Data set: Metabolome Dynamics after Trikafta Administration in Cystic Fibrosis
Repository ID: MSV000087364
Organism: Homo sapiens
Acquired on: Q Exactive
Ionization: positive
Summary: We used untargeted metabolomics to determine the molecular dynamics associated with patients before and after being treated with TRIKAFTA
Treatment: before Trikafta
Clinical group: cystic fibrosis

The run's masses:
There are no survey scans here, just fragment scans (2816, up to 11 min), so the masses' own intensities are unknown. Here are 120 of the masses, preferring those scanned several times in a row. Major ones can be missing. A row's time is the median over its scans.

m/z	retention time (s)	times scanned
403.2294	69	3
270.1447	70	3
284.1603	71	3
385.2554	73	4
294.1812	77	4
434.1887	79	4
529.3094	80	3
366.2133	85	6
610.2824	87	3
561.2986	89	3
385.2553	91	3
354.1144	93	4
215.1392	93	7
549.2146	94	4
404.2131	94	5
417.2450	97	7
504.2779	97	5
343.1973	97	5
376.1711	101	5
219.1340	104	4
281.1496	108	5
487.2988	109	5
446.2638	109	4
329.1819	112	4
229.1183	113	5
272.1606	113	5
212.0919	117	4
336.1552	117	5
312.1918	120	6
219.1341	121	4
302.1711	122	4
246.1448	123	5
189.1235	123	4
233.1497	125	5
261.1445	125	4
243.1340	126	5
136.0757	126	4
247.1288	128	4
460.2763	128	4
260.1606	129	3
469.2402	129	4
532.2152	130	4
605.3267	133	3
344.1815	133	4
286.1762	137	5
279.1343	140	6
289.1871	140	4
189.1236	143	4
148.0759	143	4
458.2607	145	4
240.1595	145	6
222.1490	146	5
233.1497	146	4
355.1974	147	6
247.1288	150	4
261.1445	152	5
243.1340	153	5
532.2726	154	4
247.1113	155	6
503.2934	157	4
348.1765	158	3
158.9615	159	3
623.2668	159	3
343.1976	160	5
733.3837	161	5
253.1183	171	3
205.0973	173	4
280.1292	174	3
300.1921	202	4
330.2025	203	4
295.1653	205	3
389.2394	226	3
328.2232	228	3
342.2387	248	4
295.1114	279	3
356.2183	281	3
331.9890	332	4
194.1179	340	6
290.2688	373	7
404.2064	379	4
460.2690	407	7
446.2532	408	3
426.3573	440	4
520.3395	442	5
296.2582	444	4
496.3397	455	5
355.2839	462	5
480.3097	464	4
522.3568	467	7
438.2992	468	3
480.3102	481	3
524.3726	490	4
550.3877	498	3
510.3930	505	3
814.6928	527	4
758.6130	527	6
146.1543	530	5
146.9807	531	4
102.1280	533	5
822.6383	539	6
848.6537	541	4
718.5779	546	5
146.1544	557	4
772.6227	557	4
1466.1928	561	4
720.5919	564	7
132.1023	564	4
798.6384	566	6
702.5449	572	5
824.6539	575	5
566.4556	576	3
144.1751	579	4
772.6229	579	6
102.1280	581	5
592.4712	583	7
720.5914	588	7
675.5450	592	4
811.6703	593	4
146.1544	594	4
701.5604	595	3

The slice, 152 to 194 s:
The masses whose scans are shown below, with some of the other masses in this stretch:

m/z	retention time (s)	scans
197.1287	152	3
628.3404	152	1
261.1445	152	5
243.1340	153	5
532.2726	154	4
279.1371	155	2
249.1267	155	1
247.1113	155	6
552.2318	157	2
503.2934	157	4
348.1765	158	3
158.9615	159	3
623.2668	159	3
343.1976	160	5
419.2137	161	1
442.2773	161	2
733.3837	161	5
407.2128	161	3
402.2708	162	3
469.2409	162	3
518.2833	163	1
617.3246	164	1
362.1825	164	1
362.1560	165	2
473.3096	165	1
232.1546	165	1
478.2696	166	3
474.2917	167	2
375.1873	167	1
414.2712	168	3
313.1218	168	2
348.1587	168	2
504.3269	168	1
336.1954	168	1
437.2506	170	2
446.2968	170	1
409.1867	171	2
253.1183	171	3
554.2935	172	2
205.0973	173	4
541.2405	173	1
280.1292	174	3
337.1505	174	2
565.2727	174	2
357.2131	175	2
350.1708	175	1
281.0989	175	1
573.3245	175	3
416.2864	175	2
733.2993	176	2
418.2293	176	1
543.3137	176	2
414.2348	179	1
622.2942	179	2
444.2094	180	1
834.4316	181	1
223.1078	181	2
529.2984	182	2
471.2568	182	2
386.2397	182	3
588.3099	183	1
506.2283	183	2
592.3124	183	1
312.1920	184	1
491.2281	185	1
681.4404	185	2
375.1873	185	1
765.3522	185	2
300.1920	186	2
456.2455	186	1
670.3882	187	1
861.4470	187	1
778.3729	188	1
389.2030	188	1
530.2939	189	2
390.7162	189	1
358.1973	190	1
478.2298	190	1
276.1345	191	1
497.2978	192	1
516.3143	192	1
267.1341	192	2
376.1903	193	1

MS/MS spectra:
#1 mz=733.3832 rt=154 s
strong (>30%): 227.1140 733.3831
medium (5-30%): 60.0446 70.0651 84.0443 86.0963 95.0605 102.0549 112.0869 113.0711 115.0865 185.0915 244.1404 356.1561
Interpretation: Ion C29H53N10O12+, likely [M+H]+ of C29H52N10O12; structure open. Class: Carboxylic acids and derivatives.
Peak assignments:
- 60.0446 C2H6NO+
- 70.0651 C4H8N+
- 84.0443 C4H6NO+
- 86.0963 C5H12N+
- 95.0605 C5H7N2+
- 102.0549 C4H8NO2+
- 112.0869 C5H10N3+
- 113.0711 C5H9N2O+
- 115.0865 C5H11N2O+
- 185.0915 C8H13N2O3+
- 227.1140 C9H15N4O3+
- 244.1404 C9H18N5O3+
- 733.3831 C29H53N10O12+ (precursor)

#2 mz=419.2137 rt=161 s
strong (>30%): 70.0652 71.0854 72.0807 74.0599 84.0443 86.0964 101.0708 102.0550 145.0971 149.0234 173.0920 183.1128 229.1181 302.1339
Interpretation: Ion C17H31N4O8+, likely [M+H]+ of C17H30N4O8; structure open.
Chance of each structure for C17H30N4O8 [M+H]+:
- CC(NC(=O)C(N)C(C)O)C(=O)NC(CCC(=O)O)C(=O)NC(C(=O)O)C(C)C (in silico) (0.10)
- not listed (0.90)
Peak assignments:
- 70.0652 C4H8N+
- 71.0854 C5H11+
- 72.0807 C4H10N+
- 74.0599 C3H8NO+
- 84.0443 C4H6NO+
- 86.0964 C5H12N+
- 101.0708 C4H9N2O+
- 102.0550 C4H8NO2+
- 145.0971 C6H13N2O2+
- 149.0234 C8H5O3+
- 173.0920 C7H13N2O3+
- 183.1128 C9H15N2O2+
- 229.1181 C10H17N2O4+ (loss of C7H14N2O4)
- 302.1339 C12H20N3O6+ (loss of C5H11NO2)

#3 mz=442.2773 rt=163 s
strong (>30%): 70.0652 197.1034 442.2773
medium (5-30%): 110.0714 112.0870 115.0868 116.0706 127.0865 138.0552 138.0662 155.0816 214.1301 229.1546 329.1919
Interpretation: Ion C19H36N7O5+, likely [M+H]+ of C19H35N7O5; structure open.
Peak assignments:
- 70.0652 C4H8N+
- 110.0714 C5H8N3+
- 112.0870 C5H10N3+
- 115.0868 C5H11N2O+
- 116.0706 C5H10NO2+
- 127.0865 C6H11N2O+
- 138.0552 C7H8NO2+
- 138.0662 C6H8N3O+
- 155.0816 C7H11N2O2+
- 197.1034 C8H13N4O2+
- 214.1301 C8H16N5O2+
- 229.1546 C11H21N2O3+
- 329.1919 C13H25N6O4+ (loss of C6H11NO)
- 442.2773 C19H36N7O5+ (precursor)

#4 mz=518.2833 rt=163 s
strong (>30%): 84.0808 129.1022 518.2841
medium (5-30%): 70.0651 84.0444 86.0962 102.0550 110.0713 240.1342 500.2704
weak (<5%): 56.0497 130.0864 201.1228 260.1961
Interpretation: Ion C22H40N5O9+, likely [M+H]+ of C22H39N5O9; structure open. Class: Polypeptides.
Chance of each structure for C22H39N5O9 [M+H]+:
- CC(C)CC(NC(=O)C(CCC(=O)O)NC(=O)C(CCC(=O)O)NC(=O)C(N)CCCCN)C(=O)O (in silico) (0.17)
- CCC(C)C(NC(=O)C(CCC(=O)O)NC(=O)C(CCC(=O)O)NC(=O)C(N)CCCCN)C(=O)O (in silico) (0.05)
- not listed (0.78)
Peak assignments:
- 56.0497 C3H6N+
- 70.0651 C4H8N+
- 84.0444 C4H6NO+
- 84.0808 C5H10N+
- 86.0962 C5H12N+
- 102.0550 C4H8NO2+
- 110.0713 C5H8N3+
- 129.1022 C6H13N2O+
- 130.0864 C6H12NO2+
- 201.1228 C9H17N2O3+
- 240.1342 C11H18N3O3+
- 260.1961 C12H26N3O3+
- 500.2704 C22H38N5O8+ (loss of H2O)
- 518.2841 C22H40N5O9+ (precursor)

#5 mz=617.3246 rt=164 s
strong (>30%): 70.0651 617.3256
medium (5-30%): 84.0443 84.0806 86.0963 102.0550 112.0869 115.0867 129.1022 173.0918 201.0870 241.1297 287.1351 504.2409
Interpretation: Low-mass fragments fit 173.0918 C7H13N2O3+, 115.0867 C5H11N2O+, 102.0550 C4H8NO2+, 86.0963 C5H12N+, 84.0806 C5H10N+, 84.0443 C4H6NO+, 70.0651 C4H8N+. Commonly read as 84.0806 (lysine or pipecolate immonium), 84.0443 (glutamate or glutamine fragment), 70.0651 (proline immonium), though other structures fit. No formula scored well. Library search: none.

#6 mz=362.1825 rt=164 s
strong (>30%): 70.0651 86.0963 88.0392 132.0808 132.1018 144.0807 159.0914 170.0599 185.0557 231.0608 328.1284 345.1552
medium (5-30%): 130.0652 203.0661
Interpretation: Ion C17H24N5O4+, likely [M+H]+ of C17H23N5O4; structure open. Class: Carboxylic acids and derivatives.
Chance of each structure for C17H23N5O4 [M+H]+:
- NC(=O)NCCCC(NC(=O)C(N)Cc1c[nH]c2ccccc12)C(=O)O (in silico) (0.22)
- not listed (0.78)
Peak assignments:
- 70.0651 C4H8N+
- 86.0963 C5H12N+
- 88.0392 C3H6NO2+
- 130.0652 C9H8N+
- 132.0808 C9H10N+
- 132.1018 C6H14NO2+
- 144.0807 C10H10N+
- 159.0914 C10H11N2+
- 170.0599 C11H8NO+ (loss of C6H16N4O3)
- 185.0557 C7H9N2O4+ (loss of C10H15N3)
- 345.1552 C17H21N4O4+ (loss of NH3)

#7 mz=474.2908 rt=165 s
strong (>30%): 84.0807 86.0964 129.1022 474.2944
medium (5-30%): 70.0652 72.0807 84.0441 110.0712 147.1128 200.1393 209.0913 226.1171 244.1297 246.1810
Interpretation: Ion C21H40N5O7+, likely [M+H]+ of C21H39N5O7; structure open.
Chance of each structure for C21H39N5O7 [M+H]+:
- CC(C)CC(N)C(=O)NC(CC(=O)O)C(=O)NC(CCCCN)C(=O)NC(C(=O)O)C(C)C (in silico) (0.05)
- CC(C)CC(N)C(=O)NC(CC(=O)O)C(=O)NC(C(=O)NC(CCCCN)C(=O)O)C(C)C (in silico) (0.05)
- not listed (0.90)
Peak assignments:
- 70.0652 C4H8N+
- 72.0807 C4H10N+
- 84.0441 C4H6NO+
- 84.0807 C5H10N+
- 86.0964 C5H12N+
- 110.0712 C5H8N3+
- 129.1022 C6H13N2O+
- 147.1128 C6H15N2O2+
- 200.1393 C9H18N3O2+
- 209.0913 C10H13N2O3+
- 244.1297 C10H18N3O4+
- 246.1810 C11H24N3O3+
- 474.2944 C21H40N5O7+ (precursor)

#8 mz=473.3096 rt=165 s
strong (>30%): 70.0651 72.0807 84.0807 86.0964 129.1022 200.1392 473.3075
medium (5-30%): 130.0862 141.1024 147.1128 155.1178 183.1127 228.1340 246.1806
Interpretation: Ion C21H41N6O6+, likely [M+H]+ of C21H40N6O6; structure open. Class: Polypeptides.
Chance of each structure for C21H40N6O6 [M+H]+:
- CC(C)CC(NC(=O)C(N)CC(N)=O)C(=O)NC(C(=O)NC(CCCCN)C(=O)O)C(C)C (in silico) (0.17)
- CCC(C)C(NC(=O)C(N)CC(N)=O)C(=O)NC(C(=O)NC(CCCCN)C(=O)O)C(C)C (in silico) (0.05)
- not listed (0.78)
Peak assignments:
- 70.0651 C4H8N+
- 72.0807 C4H10N+
- 84.0807 C5H10N+
- 86.0964 C5H12N+
- 129.1022 C6H13N2O+
- 130.0862 C6H12NO2+
- 141.1024 C7H13N2O+
- 147.1128 C6H15N2O2+
- 155.1178 C8H15N2O+
- 183.1127 C9H15N2O2+
- 200.1392 C9H18N3O2+
- 228.1340 C10H18N3O3+
- 246.1806 C11H24N3O3+
- 473.3075 C21H41N6O6+ (precursor)

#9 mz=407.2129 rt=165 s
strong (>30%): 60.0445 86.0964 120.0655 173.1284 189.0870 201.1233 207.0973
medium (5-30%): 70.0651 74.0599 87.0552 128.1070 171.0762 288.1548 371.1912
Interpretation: Ion C16H31N4O8+, likely [M+H]+ of C16H30N4O8; structure open. Class: Polypeptides.
Chance of each structure for C16H30N4O8 [M+H]+:
- CC(C)CC(NC(=O)C(N)CO)C(=O)NC(CO)C(=O)NC(C(=O)O)C(C)O (in silico) (0.12)
- not listed (0.88)
Peak assignments:
- 60.0445 C2H6NO+
- 70.0651 C4H8N+
- 74.0599 C3H8NO+
- 86.0964 C5H12N+
- 87.0552 C3H7N2O+
- 120.0655 C4H10NO3+
- 128.1070 C7H14NO+
- 171.0762 C7H11N2O3+
- 173.1284 C8H17N2O2+
- 189.0870 C7H13N2O4+
- 201.1233 C9H17N2O3+
- 207.0973 C7H15N2O5+
- 288.1548 C12H22N3O5+ (loss of C4H9NO3)
- 371.1912 C16H27N4O6+ (loss of 2 H2O)

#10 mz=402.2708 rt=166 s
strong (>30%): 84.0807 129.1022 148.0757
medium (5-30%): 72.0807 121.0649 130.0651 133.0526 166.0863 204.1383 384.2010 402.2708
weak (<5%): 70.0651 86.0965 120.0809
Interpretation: Low-mass fragments fit 130.0651 C9H8N+, 121.0649 C8H9O+, 84.0807 C5H10N+, 72.0807 C4H10N+. Commonly read as 84.0807 (lysine or pipecolate immonium), though other structures fit. No formula scored well. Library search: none.

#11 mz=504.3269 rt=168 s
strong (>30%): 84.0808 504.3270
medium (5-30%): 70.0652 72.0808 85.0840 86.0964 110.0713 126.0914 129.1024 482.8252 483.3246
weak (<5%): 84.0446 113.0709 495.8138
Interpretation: Low-mass fragments fit 129.1024 C6H13N2O+, 126.0914 C7H12NO+, 86.0964 C5H12N+, 84.0808 C5H10N+, 72.0808 C4H10N+, 70.0652 C4H8N+. Commonly read as 84.0808 (lysine or pipecolate immonium), 70.0652 (proline immonium), though other structures fit. No formula scored well. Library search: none.

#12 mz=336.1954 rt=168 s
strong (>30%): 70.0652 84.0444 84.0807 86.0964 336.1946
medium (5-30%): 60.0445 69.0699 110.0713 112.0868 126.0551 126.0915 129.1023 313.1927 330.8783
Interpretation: Low-mass fragments fit 129.1023 C6H13N2O+, 126.0915 C7H12NO+, 126.0551 C6H8NO2+, 112.0868 C5H10N3+, 86.0964 C5H12N+, 84.0807 C5H10N+, 84.0444 C4H6NO+, 70.0652 C4H8N+, 69.0699 C5H9+, 60.0445 C2H6NO+. Commonly read as 86.0964 (leucine or isoleucine immonium), 84.0807 (lysine or pipecolate immonium), 84.0444 (glutamate or glutamine fragment), though other structures fit. Ranked ion formulas (unconfirmed): C14H30N3O4S+ 0.27. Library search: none.

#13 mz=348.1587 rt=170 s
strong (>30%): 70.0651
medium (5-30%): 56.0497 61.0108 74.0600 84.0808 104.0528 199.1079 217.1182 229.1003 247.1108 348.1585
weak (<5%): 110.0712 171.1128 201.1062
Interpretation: Tentatively Met-Pro-Thr, CSCCC(N)C(=O)N1CCCC1C(=O)NC(C(=O)O)C(C)O or a related isomer (C14H25N3O5S, [M+H]+).
Chance of each structure for C14H25N3O5S [M+H]+:
- Met-Pro-Thr, CSCCC(N)C(=O)N1CCCC1C(=O)NC(C(=O)O)C(C)O (0.41)
- not listed (0.59)
Peak assignments:
- 56.0497 C3H6N+
- 61.0108 C2H5S+
- 70.0651 C4H8N+
- 74.0600 C3H8NO+
- 84.0808 C5H10N+
- 104.0528 C4H10NS+
- 171.1128 C8H15N2O2+ (loss of C6H11NO3S)
- 199.1079 C9H15N2O3+ (loss of C5H11NO2S)
- 201.1062 C9H17N2OS+ (loss of C5H9NO4)
- 217.1182 C9H17N2O4+ (loss of C5H9NOS)
- 229.1003 C10H17N2O2S+ (loss of C4H9NO3)
- 247.1108 C10H19N2O3S+ (loss of C4H7NO2)
- 348.1585 C14H26N3O5S+ (precursor)

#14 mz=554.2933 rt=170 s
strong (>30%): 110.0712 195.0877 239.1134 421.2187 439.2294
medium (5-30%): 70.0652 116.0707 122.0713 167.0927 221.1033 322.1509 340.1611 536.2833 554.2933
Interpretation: Tentatively CC(C)C(NC(=O)C(NC(=O)C(Cc1cnc[nH]1)NC(=O)C(N)C(C)O)C(C)O)C(=O)N1CCCC1C(=O)O or a related isomer (C24H39N7O8, [M+H]+). Class: Polypeptides.
Peak assignments:
- 70.0652 C4H8N+
- 110.0712 C5H8N3+
- 116.0707 C5H10NO2+
- 122.0713 C6H8N3+
- 167.0927 C7H11N4O+
- 195.0877 C8H11N4O2+
- 221.1033 C10H13N4O2+
- 340.1611 C14H22N5O5+
- 421.2187 C19H29N6O5+ (loss of C5H11NO3)
- 439.2294 C19H31N6O6+ (loss of C5H9NO2)
- 536.2833 C24H38N7O7+ (loss of H2O)
- 554.2933 C24H40N7O8+ (precursor)

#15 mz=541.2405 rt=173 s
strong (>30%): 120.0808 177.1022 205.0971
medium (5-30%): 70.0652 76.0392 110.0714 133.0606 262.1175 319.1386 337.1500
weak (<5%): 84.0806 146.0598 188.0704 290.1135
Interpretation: Ion C26H33N6O7+, likely [M+H]+ of C26H32N6O7; structure open. Class: Polypeptides.
Chance of each structure for C26H32N6O7 [M+H]+:
- NCC(=O)NC(Cc1ccccc1)C(=O)NCC(=O)NC(Cc1ccccc1)C(=O)NCC(=O)NCC(=O)O (in silico) (0.16)
- NC(Cc1ccccc1)C(=O)NCC(=O)NCC(=O)NC(Cc1ccccc1)C(=O)NCC(=O)NCC(=O)O (in silico) (0.03)
- NCC(=O)NC(Cc1ccccc1)C(=O)NCC(=O)NCC(=O)NC(Cc1ccccc1)C(=O)NCC(=O)O (in silico) (0.03)
- not listed (0.78)
Peak assignments:
- 70.0652 C4H8N+
- 76.0392 C2H6NO2+
- 110.0714 C5H8N3+
- 120.0808 C8H10N+
- 133.0606 C4H9N2O3+
- 177.1022 C10H13N2O+
- 205.0971 C11H13N2O2+
- 262.1175 C13H16N3O3+
- 319.1386 C15H19N4O4+
- 337.1500 C15H21N4O5+

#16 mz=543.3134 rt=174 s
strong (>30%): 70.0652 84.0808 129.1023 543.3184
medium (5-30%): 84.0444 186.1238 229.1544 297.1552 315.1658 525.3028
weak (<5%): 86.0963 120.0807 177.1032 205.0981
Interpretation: Ion C24H43N6O8+, likely [M+H]+ of C24H42N6O8; structure open.
Chance of each structure for C24H42N6O8 [M+H]+:
- CC(C)CC(NC(=O)C1CCCN1C(=O)C(CCCCN)NC(=O)CNC(=O)C(N)CCC(=O)O)C(=O)O (in silico) (0.09)
- CCC(C)C(NC(=O)C1CCCN1C(=O)C(CCCCN)NC(=O)CNC(=O)C(N)CCC(=O)O)C(=O)O (in silico) (0.03)
- not listed (0.88)
Peak assignments:
- 70.0652 C4H8N+
- 84.0444 C4H6NO+
- 84.0808 C5H10N+
- 120.0807 C8H10N+
- 129.1023 C6H13N2O+
- 186.1238 C8H16N3O2+
- 229.1544 C11H21N2O3+
- 315.1658 C13H23N4O5+
- 525.3028 C24H41N6O7+ (loss of H2O)
- 543.3184 C24H43N6O8+ (precursor)

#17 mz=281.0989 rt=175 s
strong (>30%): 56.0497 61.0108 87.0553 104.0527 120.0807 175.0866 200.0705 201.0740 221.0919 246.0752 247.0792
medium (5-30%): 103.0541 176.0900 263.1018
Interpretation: Likely H-met-met-oh, CSCCC(N)C(=O)NC(CCSC)C(=O)O or a close isomer (C10H20N2O3S2, [M+H]+). Class: Carboxylic acids and derivatives.
Peak assignments:
- 56.0497 C3H6N+
- 61.0108 C2H5S+
- 87.0553 C3H7N2O+ (loss of C7H14O2S2)
- 103.0541 C8H7+
- 104.0527 C4H10NS+ (loss of C6H11NO3S)
- 120.0807 C8H10N+

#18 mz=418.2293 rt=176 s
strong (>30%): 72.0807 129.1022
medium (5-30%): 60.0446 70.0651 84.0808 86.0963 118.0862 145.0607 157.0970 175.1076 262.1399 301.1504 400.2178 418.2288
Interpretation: Ion C17H32N5O7+, likely [M+H]+ of C17H31N5O7; structure open.
Peak assignments:
- 60.0446 C2H6NO+
- 70.0651 C4H8N+
- 72.0807 C4H10N+
- 84.0808 C5H10N+
- 86.0963 C5H12N+
- 118.0862 C5H12NO2+
- 129.1022 C6H13N2O+
- 145.0607 C5H9N2O3+
- 157.0970 C7H13N2O2+
- 175.1076 C7H15N2O3+
- 262.1399 C10H20N3O5+ (loss of C7H12N2O2)
- 301.1504 C12H21N4O5+ (loss of C5H11NO2)
- 400.2178 C17H30N5O6+ (loss of H2O)
- 418.2288 C17H32N5O7+ (precursor)

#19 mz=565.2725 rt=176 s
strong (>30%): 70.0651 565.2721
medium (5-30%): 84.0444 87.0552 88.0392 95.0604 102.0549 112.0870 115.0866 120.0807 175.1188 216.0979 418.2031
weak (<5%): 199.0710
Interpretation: Ion C24H37N8O8+, likely [M+H]+ of C24H36N8O8; structure open. Class: Polypeptides.
Chance of each structure for C24H36N8O8 [M+H]+:
- N=C(N)NCCCC(NC(=O)C(CCC(=O)O)NC(=O)C(N)CC(N)=O)C(=O)NC(Cc1ccccc1)C(=O)O (in silico) (0.20)
- not listed (0.80)
Peak assignments:
- 70.0651 C4H8N+
- 84.0444 C4H6NO+
- 87.0552 C3H7N2O+
- 88.0392 C3H6NO2+
- 95.0604 C5H7N2+
- 102.0549 C4H8NO2+
- 112.0870 C5H10N3+
- 115.0866 C5H11N2O+
- 120.0807 C8H10N+
- 175.1188 C6H15N4O2+
- 199.0710 C8H11N2O4+
- 216.0979 C8H14N3O4+
- 418.2031 C15H28N7O7+ (loss of C9H9NO)
- 565.2721 C24H37N8O8+ (precursor)

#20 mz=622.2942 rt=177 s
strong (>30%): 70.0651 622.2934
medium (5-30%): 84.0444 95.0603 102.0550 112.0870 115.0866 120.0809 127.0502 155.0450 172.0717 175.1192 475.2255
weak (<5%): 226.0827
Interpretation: Ion C26H40N9O9+, likely [M+H]+ of C26H39N9O9; structure open. Class: Carboxylic acids and derivatives.
Chance of each structure for C26H39N9O9 [M+H]+:
- N=C(N)NCCCC(NC(=O)C(CCC(=O)O)NC(=O)C(CC(N)=O)NC(=O)CN)C(=O)NC(Cc1ccccc1)C(=O)O (in silico) (0.21)
- not listed (0.79)
Peak assignments:
- 70.0651 C4H8N+
- 84.0444 C4H6NO+
- 95.0603 C5H7N2+
- 102.0550 C4H8NO2+
- 112.0870 C5H10N3+
- 115.0866 C5H11N2O+
- 120.0809 C8H10N+
- 127.0502 C5H7N2O2+
- 155.0450 C6H7N2O3+
- 172.0717 C6H10N3O3+
- 175.1192 C6H15N4O2+
- 475.2255 C17H31N8O8+ (loss of C9H9NO)
- 622.2934 C26H40N9O9+ (precursor)

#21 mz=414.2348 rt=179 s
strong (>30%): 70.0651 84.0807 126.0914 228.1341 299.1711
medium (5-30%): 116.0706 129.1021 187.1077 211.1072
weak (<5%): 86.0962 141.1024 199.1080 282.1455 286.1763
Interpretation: Ion C18H32N5O6+, likely [M+H]+ of C18H31N5O6; structure open. Class: Polypeptides.
Peak assignments:
- 70.0651 C4H8N+
- 84.0807 C5H10N+
- 116.0706 C5H10NO2+
- 126.0914 C7H12NO+
- 129.1021 C6H13N2O+
- 141.1024 C7H13N2O+
- 187.1077 C8H15N2O3+
- 211.1072 C10H15N2O3+
- 228.1341 C10H18N3O3+ (loss of C8H14N2O3)
- 299.1711 C13H23N4O4+ (loss of C5H9NO2)

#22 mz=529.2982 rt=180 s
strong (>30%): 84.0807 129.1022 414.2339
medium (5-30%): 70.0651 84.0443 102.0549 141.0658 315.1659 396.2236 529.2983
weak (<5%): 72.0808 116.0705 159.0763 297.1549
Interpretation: Ion C23H41N6O8+, likely [M+H]+ of C23H40N6O8; structure open.
Chance of each structure for C23H40N6O8 [M+H]+:
- CC(C)C(NC(=O)C(CCCCN)NC(=O)C(CCC(=O)O)NC(=O)CN)C(=O)N1CCCC1C(=O)O (in silico) (0.15)
- not listed (0.85)
Peak assignments:
- 70.0651 C4H8N+
- 72.0808 C4H10N+
- 84.0443 C4H6NO+
- 84.0807 C5H10N+
- 102.0549 C4H8NO2+
- 116.0705 C5H10NO2+
- 129.1022 C6H13N2O+
- 141.0658 C6H9N2O2+
- 159.0763 C6H11N2O3+
- 315.1659 C13H23N4O5+
- 396.2236 C18H30N5O5+ (loss of C5H11NO3)
- 414.2339 C18H32N5O6+ (loss of C5H9NO2)
- 529.2983 C23H41N6O8+ (precursor)

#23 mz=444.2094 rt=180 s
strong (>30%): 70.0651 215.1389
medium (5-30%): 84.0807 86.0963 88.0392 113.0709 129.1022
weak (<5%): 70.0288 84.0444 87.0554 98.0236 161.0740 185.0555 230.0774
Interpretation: Tentative composition C18H30N5O8+. This ion alone may not settle the call.
Peak assignments:
- 70.0651 C4H8N+
- 84.0807 C5H10N+
- 86.0963 C5H12N+
- 87.0554 C3H7N2O+
- 88.0392 C3H6NO2+
- 98.0236 C4H4NO2+
- 113.0709 C5H9N2O+
- 129.1022 C6H13N2O+
- 215.1389 C10H19N2O3+

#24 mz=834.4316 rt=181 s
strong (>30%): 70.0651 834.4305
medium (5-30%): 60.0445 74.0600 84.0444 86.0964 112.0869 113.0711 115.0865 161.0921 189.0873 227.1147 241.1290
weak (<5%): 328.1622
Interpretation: Low-mass fragments fit 161.0921 C6H13N2O3+, 115.0865 C5H11N2O+, 113.0711 C5H9N2O+, 112.0869 C5H10N3+, 86.0964 C5H12N+, 84.0444 C4H6NO+, 74.0600 C3H8NO+, 70.0651 C4H8N+, 60.0445 C2H6NO+. Commonly read as 86.0964 (leucine or isoleucine immonium), 84.0444 (glutamate or glutamine fragment), 70.0651 (proline immonium), though other structures fit. No formula scored well. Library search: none.

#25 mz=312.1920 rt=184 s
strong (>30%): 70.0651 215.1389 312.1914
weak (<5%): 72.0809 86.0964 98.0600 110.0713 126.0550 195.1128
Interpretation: Ion C15H26N3O4+, likely [M+H]+ of C15H25N3O4; structure open. Class: Polypeptides.
Chance of each structure for C15H25N3O4 [M+H]+:
- Pro-Pro-Val, CC(C)C(NC(=O)C1CCCN1C(=O)C1CCCN1)C(=O)O (0.39)
- Val-pro-pro, CC(C)C(N)C(=O)N1CCCC1C(=O)N1CCCC1C(=O)O (0.11)
- Pro-Val-Pro, CC(C)C(NC(=O)C1CCCN1)C(=O)N1CCCC1C(=O)O (0.07)
- not listed (0.43)
Peak assignments:
- 70.0651 C4H8N+
- 98.0600 C5H8NO+
- 215.1389 C10H19N2O3+ (loss of C5H7NO)
- 312.1914 C15H26N3O4+ (precursor)

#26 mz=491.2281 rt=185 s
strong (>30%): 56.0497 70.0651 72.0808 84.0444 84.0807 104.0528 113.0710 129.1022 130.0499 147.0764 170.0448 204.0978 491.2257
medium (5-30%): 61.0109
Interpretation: Ion C19H35N6O7S+, likely [M+H]+ of C19H34N6O7S; structure open.
Chance of each structure for C19H34N6O7S [M+H]+:
- CSCCC(NC(=O)CNC(=O)C(N)C(C)C)C(=O)NCC(=O)NC(CCC(N)=O)C(=O)O (0.12)
- CSCCC(NC(=O)C(NC(=O)CN)C(C)C)C(=O)NCC(=O)NC(CCC(N)=O)C(=O)O (in silico) (0.07)
- not listed (0.81)
Peak assignments:
- 56.0497 C3H6N+
- 61.0109 C2H5S+
- 70.0651 C4H8N+
- 72.0808 C4H10N+
- 84.0444 C4H6NO+
- 84.0807 C5H10N+
- 104.0528 C4H10NS+
- 113.0710 C5H9N2O+
- 129.1022 C6H13N2O+
- 130.0499 C5H8NO3+
- 147.0764 C5H11N2O3+
- 170.0448 C7H8NO4+
- 204.0978 C7H14N3O4+
- 491.2257 C19H35N6O7S+ (precursor)

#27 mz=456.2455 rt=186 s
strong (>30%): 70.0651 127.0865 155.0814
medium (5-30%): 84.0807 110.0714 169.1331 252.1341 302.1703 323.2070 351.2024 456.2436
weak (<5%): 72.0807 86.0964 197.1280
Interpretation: Ion C20H34N5O7+, likely [M+H]+ of C20H33N5O7; structure open. Class: Polypeptides.
Chance of each structure for C20H33N5O7 [M+H]+:
- CC(C)C(NC(=O)C1CCCN1C(=O)C1CCCN1C(=O)CN)C(=O)NC(CO)C(=O)O (in silico) (0.22)
- not listed (0.78)
Peak assignments:
- 70.0651 C4H8N+
- 84.0807 C5H10N+
- 110.0714 C5H8N3+
- 127.0865 C6H11N2O+
- 155.0814 C7H11N2O2+
- 169.1331 C9H17N2O+
- 252.1341 C12H18N3O3+
- 302.1703 C13H24N3O5+ (loss of C7H10N2O2)
- 351.2024 C17H27N4O4+ (loss of C3H7NO3)
- 456.2436 C20H34N5O7+ (precursor)

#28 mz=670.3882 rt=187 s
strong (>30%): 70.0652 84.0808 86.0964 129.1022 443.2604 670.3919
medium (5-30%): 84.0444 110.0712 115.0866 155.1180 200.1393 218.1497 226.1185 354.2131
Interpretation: Low-mass fragments fit 155.1180 C8H15N2O+, 115.0866 C5H11N2O+, 86.0964 C5H12N+, 84.0808 C5H10N+, 84.0444 C4H6NO+, 70.0652 C4H8N+. Commonly read as 86.0964 (leucine or isoleucine immonium), 84.0808 (lysine or pipecolate immonium), 70.0652 (proline immonium), though other structures fit. Ranked ion formulas (unconfirmed): C37H56N3O6S+ 0.15; C33H56N3O11+ 0.14. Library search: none.

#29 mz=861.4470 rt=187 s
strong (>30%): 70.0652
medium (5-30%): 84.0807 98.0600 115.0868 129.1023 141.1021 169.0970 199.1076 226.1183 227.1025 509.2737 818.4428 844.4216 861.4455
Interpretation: Ion C39H61N10O12+, likely [M+H]+ of C39H60N10O12; structure open.
Peak assignments:
- 70.0652 C4H8N+
- 84.0807 C5H10N+
- 98.0600 C5H8NO+
- 115.0868 C5H11N2O+
- 129.1023 C6H13N2O+
- 141.1021 C7H13N2O+
- 169.0970 C8H13N2O2+
- 199.1076 C9H15N2O3+
- 226.1183 C10H16N3O3+
- 227.1025 C10H15N2O4+
- 818.4428 C38H60N9O11+ (loss of HNCO)
- 844.4216 C39H58N9O12+ (loss of NH3)
- 861.4455 C39H61N10O12+ (precursor)

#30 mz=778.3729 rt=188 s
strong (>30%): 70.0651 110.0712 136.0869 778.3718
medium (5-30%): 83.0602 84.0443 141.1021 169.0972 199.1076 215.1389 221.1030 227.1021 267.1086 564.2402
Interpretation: Ion C34H52N9O12+, likely [M+H]+ of C34H51N9O12; structure open.
Peak assignments:
- 70.0651 C4H8N+
- 83.0602 C4H7N2+
- 84.0443 C4H6NO+
- 110.0712 C5H8N3+
- 136.0869 C7H10N3+
- 141.1021 C7H13N2O+
- 169.0972 C8H13N2O2+
- 199.1076 C9H15N2O3+
- 215.1389 C10H19N2O3+
- 227.1021 C10H15N2O4+
- 778.3718 C34H52N9O12+ (precursor)

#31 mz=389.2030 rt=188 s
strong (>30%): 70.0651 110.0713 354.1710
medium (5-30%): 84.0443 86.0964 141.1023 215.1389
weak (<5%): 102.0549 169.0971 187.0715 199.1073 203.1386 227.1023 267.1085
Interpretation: Ion C16H29N4O7+, likely [M+H]+ of C16H28N4O7; structure open. A better scan would help confirm this.
Peak assignments:
- 70.0651 C4H8N+
- 84.0443 C4H6NO+
- 86.0964 C5H12N+
- 102.0549 C4H8NO2+
- 110.0713 C5H8N3+
- 141.1023 C7H13N2O+
- 203.1386 C9H19N2O3+ (loss of C7H10N2O4)
- 215.1389 C10H19N2O3+ (loss of C6H10N2O4)

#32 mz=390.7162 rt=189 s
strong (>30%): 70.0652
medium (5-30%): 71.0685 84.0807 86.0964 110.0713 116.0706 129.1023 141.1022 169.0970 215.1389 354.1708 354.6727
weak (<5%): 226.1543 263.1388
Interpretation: Low-mass fragments fit 129.1023 C6H13N2O+, 116.0706 C5H10NO2+, 86.0964 C5H12N+, 84.0807 C5H10N+, 70.0652 C4H8N+. Commonly read as 70.0652 (proline immonium), though other structures fit. No formula scored well. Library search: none.

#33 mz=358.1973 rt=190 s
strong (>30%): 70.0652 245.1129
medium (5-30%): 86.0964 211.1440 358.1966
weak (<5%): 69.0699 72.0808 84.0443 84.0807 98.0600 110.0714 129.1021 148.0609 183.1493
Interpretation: Tentatively Ile-Pro-Glu, CCC(C)C(N)C(=O)N1CCCC1C(=O)NC(CCC(=O)O)C(=O)O or a related isomer (C16H27N3O6, [M+H]+).
Chance of each structure for C16H27N3O6 [M+H]+:
- Ile-Pro-Glu, CCC(C)C(N)C(=O)N1CCCC1C(=O)NC(CCC(=O)O)C(=O)O (0.13)
- Leu-Pro-Glu, CC(C)CC(N)C(=O)N1CCCC1C(=O)NC(CCC(=O)O)C(=O)O (0.10)
- not listed (0.77)
Peak assignments:
- 70.0652 C4H8N+
- 84.0807 C5H10N+
- 86.0964 C5H12N+
- 211.1440 C11H19N2O2+ (loss of C5H9NO4)
- 245.1129 C10H17N2O5+ (loss of C6H11NO)
- 358.1966 C16H28N3O6+ (precursor)

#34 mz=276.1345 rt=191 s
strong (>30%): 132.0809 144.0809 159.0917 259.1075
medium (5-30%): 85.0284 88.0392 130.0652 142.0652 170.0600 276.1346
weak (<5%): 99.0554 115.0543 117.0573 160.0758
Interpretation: The ion is C14H18N3O3+. Possibly formed in the source.
Peak assignments:
- 85.0284 C4H5O2+ (loss of C10H13N3O)
- 88.0392 C3H6NO2+ (loss of C11H12N2O)
- 130.0652 C9H8N+ (loss of C5H10N2O3)
- 132.0809 C9H10N+ (loss of C5H8N2O3)
- 142.0652 C10H8N+ (loss of C4H10N2O3)
- 144.0809 C10H10N+ (loss of C4H8N2O3)
- 159.0917 C10H11N2+ (loss of C4H7NO3)
- 160.0758 C10H10NO+ (loss of C4H8N2O2)
- 170.0600 C11H8NO+ (loss of C3H10N2O2)
- 259.1075 C14H15N2O3+ (loss of NH3)
- 276.1346 C14H18N3O3+ (precursor)

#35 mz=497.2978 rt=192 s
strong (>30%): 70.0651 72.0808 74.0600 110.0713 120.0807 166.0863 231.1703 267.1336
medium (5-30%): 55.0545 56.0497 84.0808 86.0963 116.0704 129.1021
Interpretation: Low-mass fragments fit 120.0807 C8H10N+, 116.0704 C5H10NO2+, 86.0963 C5H12N+, 84.0808 C5H10N+, 74.0600 C3H8NO+, 72.0808 C4H10N+, 70.0651 C4H8N+, 56.0497 C3H6N+, 55.0545 C4H7+. Commonly read as 120.0807 (phenylalanine immonium), 86.0963 (leucine or isoleucine immonium), 84.0808 (lysine or pipecolate immonium), though other structures fit. Ranked ion formulas (unconfirmed): C24H41N4O7+ 0.09. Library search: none.

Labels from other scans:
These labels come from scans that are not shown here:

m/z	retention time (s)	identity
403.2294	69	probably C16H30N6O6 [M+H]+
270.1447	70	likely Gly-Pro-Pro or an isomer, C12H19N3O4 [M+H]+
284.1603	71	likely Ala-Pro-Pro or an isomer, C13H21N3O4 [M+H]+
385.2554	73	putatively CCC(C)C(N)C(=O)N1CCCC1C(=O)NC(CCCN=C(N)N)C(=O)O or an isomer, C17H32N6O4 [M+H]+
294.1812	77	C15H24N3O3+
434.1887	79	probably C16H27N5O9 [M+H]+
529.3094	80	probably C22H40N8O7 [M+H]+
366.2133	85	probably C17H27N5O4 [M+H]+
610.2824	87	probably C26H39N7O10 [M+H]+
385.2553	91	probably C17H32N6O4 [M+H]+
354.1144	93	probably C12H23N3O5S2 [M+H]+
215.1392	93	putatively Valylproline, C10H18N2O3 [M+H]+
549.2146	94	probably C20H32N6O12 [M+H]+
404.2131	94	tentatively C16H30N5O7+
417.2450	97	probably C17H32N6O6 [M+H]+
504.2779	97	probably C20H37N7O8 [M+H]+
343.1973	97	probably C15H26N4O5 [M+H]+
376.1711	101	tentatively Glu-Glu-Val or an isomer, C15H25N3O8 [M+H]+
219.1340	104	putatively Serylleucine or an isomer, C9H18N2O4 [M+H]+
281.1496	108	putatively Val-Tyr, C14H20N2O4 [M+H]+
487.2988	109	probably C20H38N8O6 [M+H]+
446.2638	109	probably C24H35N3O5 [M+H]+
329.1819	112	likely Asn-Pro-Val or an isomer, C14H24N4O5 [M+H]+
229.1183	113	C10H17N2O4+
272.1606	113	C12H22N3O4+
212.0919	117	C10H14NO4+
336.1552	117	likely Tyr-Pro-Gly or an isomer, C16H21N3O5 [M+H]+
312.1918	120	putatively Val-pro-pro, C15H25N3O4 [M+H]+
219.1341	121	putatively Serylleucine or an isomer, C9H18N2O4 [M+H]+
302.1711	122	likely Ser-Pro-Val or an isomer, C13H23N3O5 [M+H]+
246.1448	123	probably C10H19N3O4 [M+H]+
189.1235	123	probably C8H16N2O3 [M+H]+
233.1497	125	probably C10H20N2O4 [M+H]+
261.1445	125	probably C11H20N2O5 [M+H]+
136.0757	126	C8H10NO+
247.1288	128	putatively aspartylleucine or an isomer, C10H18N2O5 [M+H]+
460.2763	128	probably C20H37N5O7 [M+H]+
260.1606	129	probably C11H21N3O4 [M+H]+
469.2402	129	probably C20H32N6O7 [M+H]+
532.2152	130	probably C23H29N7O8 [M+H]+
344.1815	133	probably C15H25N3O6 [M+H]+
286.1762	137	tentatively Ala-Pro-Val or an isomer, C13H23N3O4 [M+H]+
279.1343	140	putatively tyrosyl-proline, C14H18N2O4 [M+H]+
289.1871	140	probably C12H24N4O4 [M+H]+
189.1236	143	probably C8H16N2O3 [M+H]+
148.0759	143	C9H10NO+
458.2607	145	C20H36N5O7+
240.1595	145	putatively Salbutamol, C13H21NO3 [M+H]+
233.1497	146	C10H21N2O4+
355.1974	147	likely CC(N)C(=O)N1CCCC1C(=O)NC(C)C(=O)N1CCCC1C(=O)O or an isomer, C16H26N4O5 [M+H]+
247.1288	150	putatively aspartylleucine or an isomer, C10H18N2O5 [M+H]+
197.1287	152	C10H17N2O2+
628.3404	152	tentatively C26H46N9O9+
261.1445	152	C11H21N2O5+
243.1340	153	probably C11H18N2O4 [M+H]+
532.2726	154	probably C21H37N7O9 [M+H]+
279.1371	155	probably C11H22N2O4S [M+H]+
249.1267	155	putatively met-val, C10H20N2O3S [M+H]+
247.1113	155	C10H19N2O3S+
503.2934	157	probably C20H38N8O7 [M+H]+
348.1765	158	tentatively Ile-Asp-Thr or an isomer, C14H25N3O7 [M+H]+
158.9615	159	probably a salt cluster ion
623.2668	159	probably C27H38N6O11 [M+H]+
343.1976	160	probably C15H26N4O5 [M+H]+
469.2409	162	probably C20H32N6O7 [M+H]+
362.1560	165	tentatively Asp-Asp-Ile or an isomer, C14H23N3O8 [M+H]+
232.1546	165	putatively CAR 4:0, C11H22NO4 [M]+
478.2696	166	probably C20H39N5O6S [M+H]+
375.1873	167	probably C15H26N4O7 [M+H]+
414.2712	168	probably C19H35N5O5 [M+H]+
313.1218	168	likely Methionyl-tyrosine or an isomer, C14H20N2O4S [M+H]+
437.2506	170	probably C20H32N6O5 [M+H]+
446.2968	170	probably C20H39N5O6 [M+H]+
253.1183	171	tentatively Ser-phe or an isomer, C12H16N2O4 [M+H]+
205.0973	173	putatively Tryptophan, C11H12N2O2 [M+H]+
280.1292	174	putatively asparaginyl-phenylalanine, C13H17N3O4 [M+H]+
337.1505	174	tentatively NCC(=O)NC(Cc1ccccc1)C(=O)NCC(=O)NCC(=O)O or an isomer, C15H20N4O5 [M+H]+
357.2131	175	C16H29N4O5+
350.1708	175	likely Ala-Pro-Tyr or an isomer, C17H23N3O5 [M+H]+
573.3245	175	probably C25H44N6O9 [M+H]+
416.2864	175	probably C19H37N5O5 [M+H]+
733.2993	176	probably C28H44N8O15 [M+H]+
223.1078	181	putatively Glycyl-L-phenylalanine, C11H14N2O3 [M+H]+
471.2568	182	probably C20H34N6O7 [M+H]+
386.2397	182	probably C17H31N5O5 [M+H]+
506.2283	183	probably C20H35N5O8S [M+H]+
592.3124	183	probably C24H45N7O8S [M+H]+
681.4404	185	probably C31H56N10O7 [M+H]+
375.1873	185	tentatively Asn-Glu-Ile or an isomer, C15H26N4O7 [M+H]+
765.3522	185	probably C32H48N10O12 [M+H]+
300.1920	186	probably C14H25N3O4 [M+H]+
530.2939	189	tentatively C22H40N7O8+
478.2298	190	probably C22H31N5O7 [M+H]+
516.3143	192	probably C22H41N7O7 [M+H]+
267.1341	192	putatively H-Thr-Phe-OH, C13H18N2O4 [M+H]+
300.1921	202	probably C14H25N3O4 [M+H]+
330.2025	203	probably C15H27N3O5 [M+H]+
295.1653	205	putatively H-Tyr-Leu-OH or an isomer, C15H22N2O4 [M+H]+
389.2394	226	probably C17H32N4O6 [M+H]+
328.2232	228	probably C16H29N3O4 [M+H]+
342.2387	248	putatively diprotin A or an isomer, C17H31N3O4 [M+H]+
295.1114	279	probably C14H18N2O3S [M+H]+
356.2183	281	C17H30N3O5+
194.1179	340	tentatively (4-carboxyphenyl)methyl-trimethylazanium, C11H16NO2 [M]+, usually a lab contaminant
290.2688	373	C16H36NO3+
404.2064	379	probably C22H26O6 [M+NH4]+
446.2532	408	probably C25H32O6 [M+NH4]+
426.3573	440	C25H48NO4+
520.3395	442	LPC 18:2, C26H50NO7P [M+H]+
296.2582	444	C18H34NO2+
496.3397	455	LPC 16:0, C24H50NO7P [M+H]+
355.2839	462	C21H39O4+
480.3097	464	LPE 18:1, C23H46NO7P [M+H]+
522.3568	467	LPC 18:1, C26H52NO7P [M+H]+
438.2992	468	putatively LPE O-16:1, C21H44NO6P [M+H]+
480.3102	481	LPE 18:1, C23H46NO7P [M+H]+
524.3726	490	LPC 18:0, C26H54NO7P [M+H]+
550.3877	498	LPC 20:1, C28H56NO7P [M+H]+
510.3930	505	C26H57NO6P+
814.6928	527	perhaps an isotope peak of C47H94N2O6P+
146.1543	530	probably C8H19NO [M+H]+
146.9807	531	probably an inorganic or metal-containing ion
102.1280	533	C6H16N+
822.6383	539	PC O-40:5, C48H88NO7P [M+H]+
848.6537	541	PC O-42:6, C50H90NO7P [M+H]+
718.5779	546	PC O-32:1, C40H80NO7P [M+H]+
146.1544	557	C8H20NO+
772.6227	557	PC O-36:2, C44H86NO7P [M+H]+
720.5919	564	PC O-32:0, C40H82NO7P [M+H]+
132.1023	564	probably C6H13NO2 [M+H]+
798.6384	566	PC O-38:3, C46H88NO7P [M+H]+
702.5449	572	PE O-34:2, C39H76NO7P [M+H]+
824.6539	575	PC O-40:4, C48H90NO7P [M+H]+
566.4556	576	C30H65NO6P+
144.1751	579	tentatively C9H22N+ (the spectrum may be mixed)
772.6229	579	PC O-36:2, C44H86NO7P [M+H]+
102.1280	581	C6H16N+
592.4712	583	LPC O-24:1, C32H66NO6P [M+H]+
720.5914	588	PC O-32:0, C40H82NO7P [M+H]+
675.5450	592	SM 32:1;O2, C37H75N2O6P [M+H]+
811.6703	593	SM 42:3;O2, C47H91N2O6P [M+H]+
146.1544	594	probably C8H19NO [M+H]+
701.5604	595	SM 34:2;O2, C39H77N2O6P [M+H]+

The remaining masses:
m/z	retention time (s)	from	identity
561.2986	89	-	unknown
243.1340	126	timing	probably [M+H-NH3]+ of the molecule that gives 260.1606 (C11H21N3O4)
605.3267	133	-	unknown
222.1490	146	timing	probably [M+H-H2O]+ of the molecule that gives 240.1595 (putatively Salbutamol)
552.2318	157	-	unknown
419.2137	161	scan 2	probably C17H30N4O8 [M+H]+
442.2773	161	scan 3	probably C19H35N7O5 [M+H]+
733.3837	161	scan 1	probably C29H52N10O12 [M+H]+
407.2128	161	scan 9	probably C16H30N4O8 [M+H]+
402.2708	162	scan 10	unknown
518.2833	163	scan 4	probably C22H39N5O9 [M+H]+
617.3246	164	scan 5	unknown
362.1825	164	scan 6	probably C17H23N5O4 [M+H]+
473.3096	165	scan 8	probably C21H40N6O6 [M+H]+
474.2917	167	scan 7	probably C21H39N5O7 [M+H]+
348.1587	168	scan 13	tentatively Met-Pro-Thr or an isomer, C14H25N3O5S [M+H]+
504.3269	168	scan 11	unknown
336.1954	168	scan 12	unknown
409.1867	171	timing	probably [2M+H]+ of the molecule that gives 205.0973 (putatively Tryptophan)
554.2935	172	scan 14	tentatively CC(C)C(NC(=O)C(NC(=O)C(Cc1cnc[nH]1)NC(=O)C(N)C(C)O)C(C)O)C(=O)N1CCCC1C(=O)O or an isomer, C24H39N7O8 [M+H]+
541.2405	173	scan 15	probably C26H32N6O7 [M+H]+
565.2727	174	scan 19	probably C24H36N8O8 [M+H]+
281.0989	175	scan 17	likely H-met-met-oh or an isomer, C10H20N2O3S2 [M+H]+
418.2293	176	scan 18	probably C17H31N5O7 [M+H]+
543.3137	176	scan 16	probably C24H42N6O8 [M+H]+
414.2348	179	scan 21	probably C18H31N5O6 [M+H]+
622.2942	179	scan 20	probably C26H39N9O9 [M+H]+
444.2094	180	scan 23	tentatively C18H30N5O8+
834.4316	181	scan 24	unknown
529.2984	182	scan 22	probably C23H40N6O8 [M+H]+
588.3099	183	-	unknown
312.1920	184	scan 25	probably C15H25N3O4 [M+H]+
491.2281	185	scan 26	probably C19H34N6O7S [M+H]+
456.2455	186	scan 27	probably C20H33N5O7 [M+H]+
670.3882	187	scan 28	unknown
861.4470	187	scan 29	probably C39H60N10O12 [M+H]+
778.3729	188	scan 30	probably C34H51N9O12 [M+H]+
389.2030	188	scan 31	probably C16H28N4O7 [M+H]+
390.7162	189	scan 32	unknown
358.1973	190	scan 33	tentatively Ile-Pro-Glu or an isomer, C16H27N3O6 [M+H]+
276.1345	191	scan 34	C14H18N3O3+
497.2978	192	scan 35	unknown
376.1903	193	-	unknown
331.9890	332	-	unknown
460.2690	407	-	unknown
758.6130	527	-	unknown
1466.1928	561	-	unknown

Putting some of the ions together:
- At 129 s, 2 masses probably come from one molecule, C11H21N3O4: 260.1606 [M+H]+ and 243.1340 [M+H-NH3]+.
- At 145 s, 2 masses probably come from one molecule, putatively Salbutamol (C13H21NO3): 240.1595 [M+H]+ and 222.1490 [M+H-H2O]+.
- At 173 s, 2 masses probably come from one molecule, putatively Tryptophan (C11H12N2O2): 205.0973 [M+H]+ and 409.1867 [2M+H]+.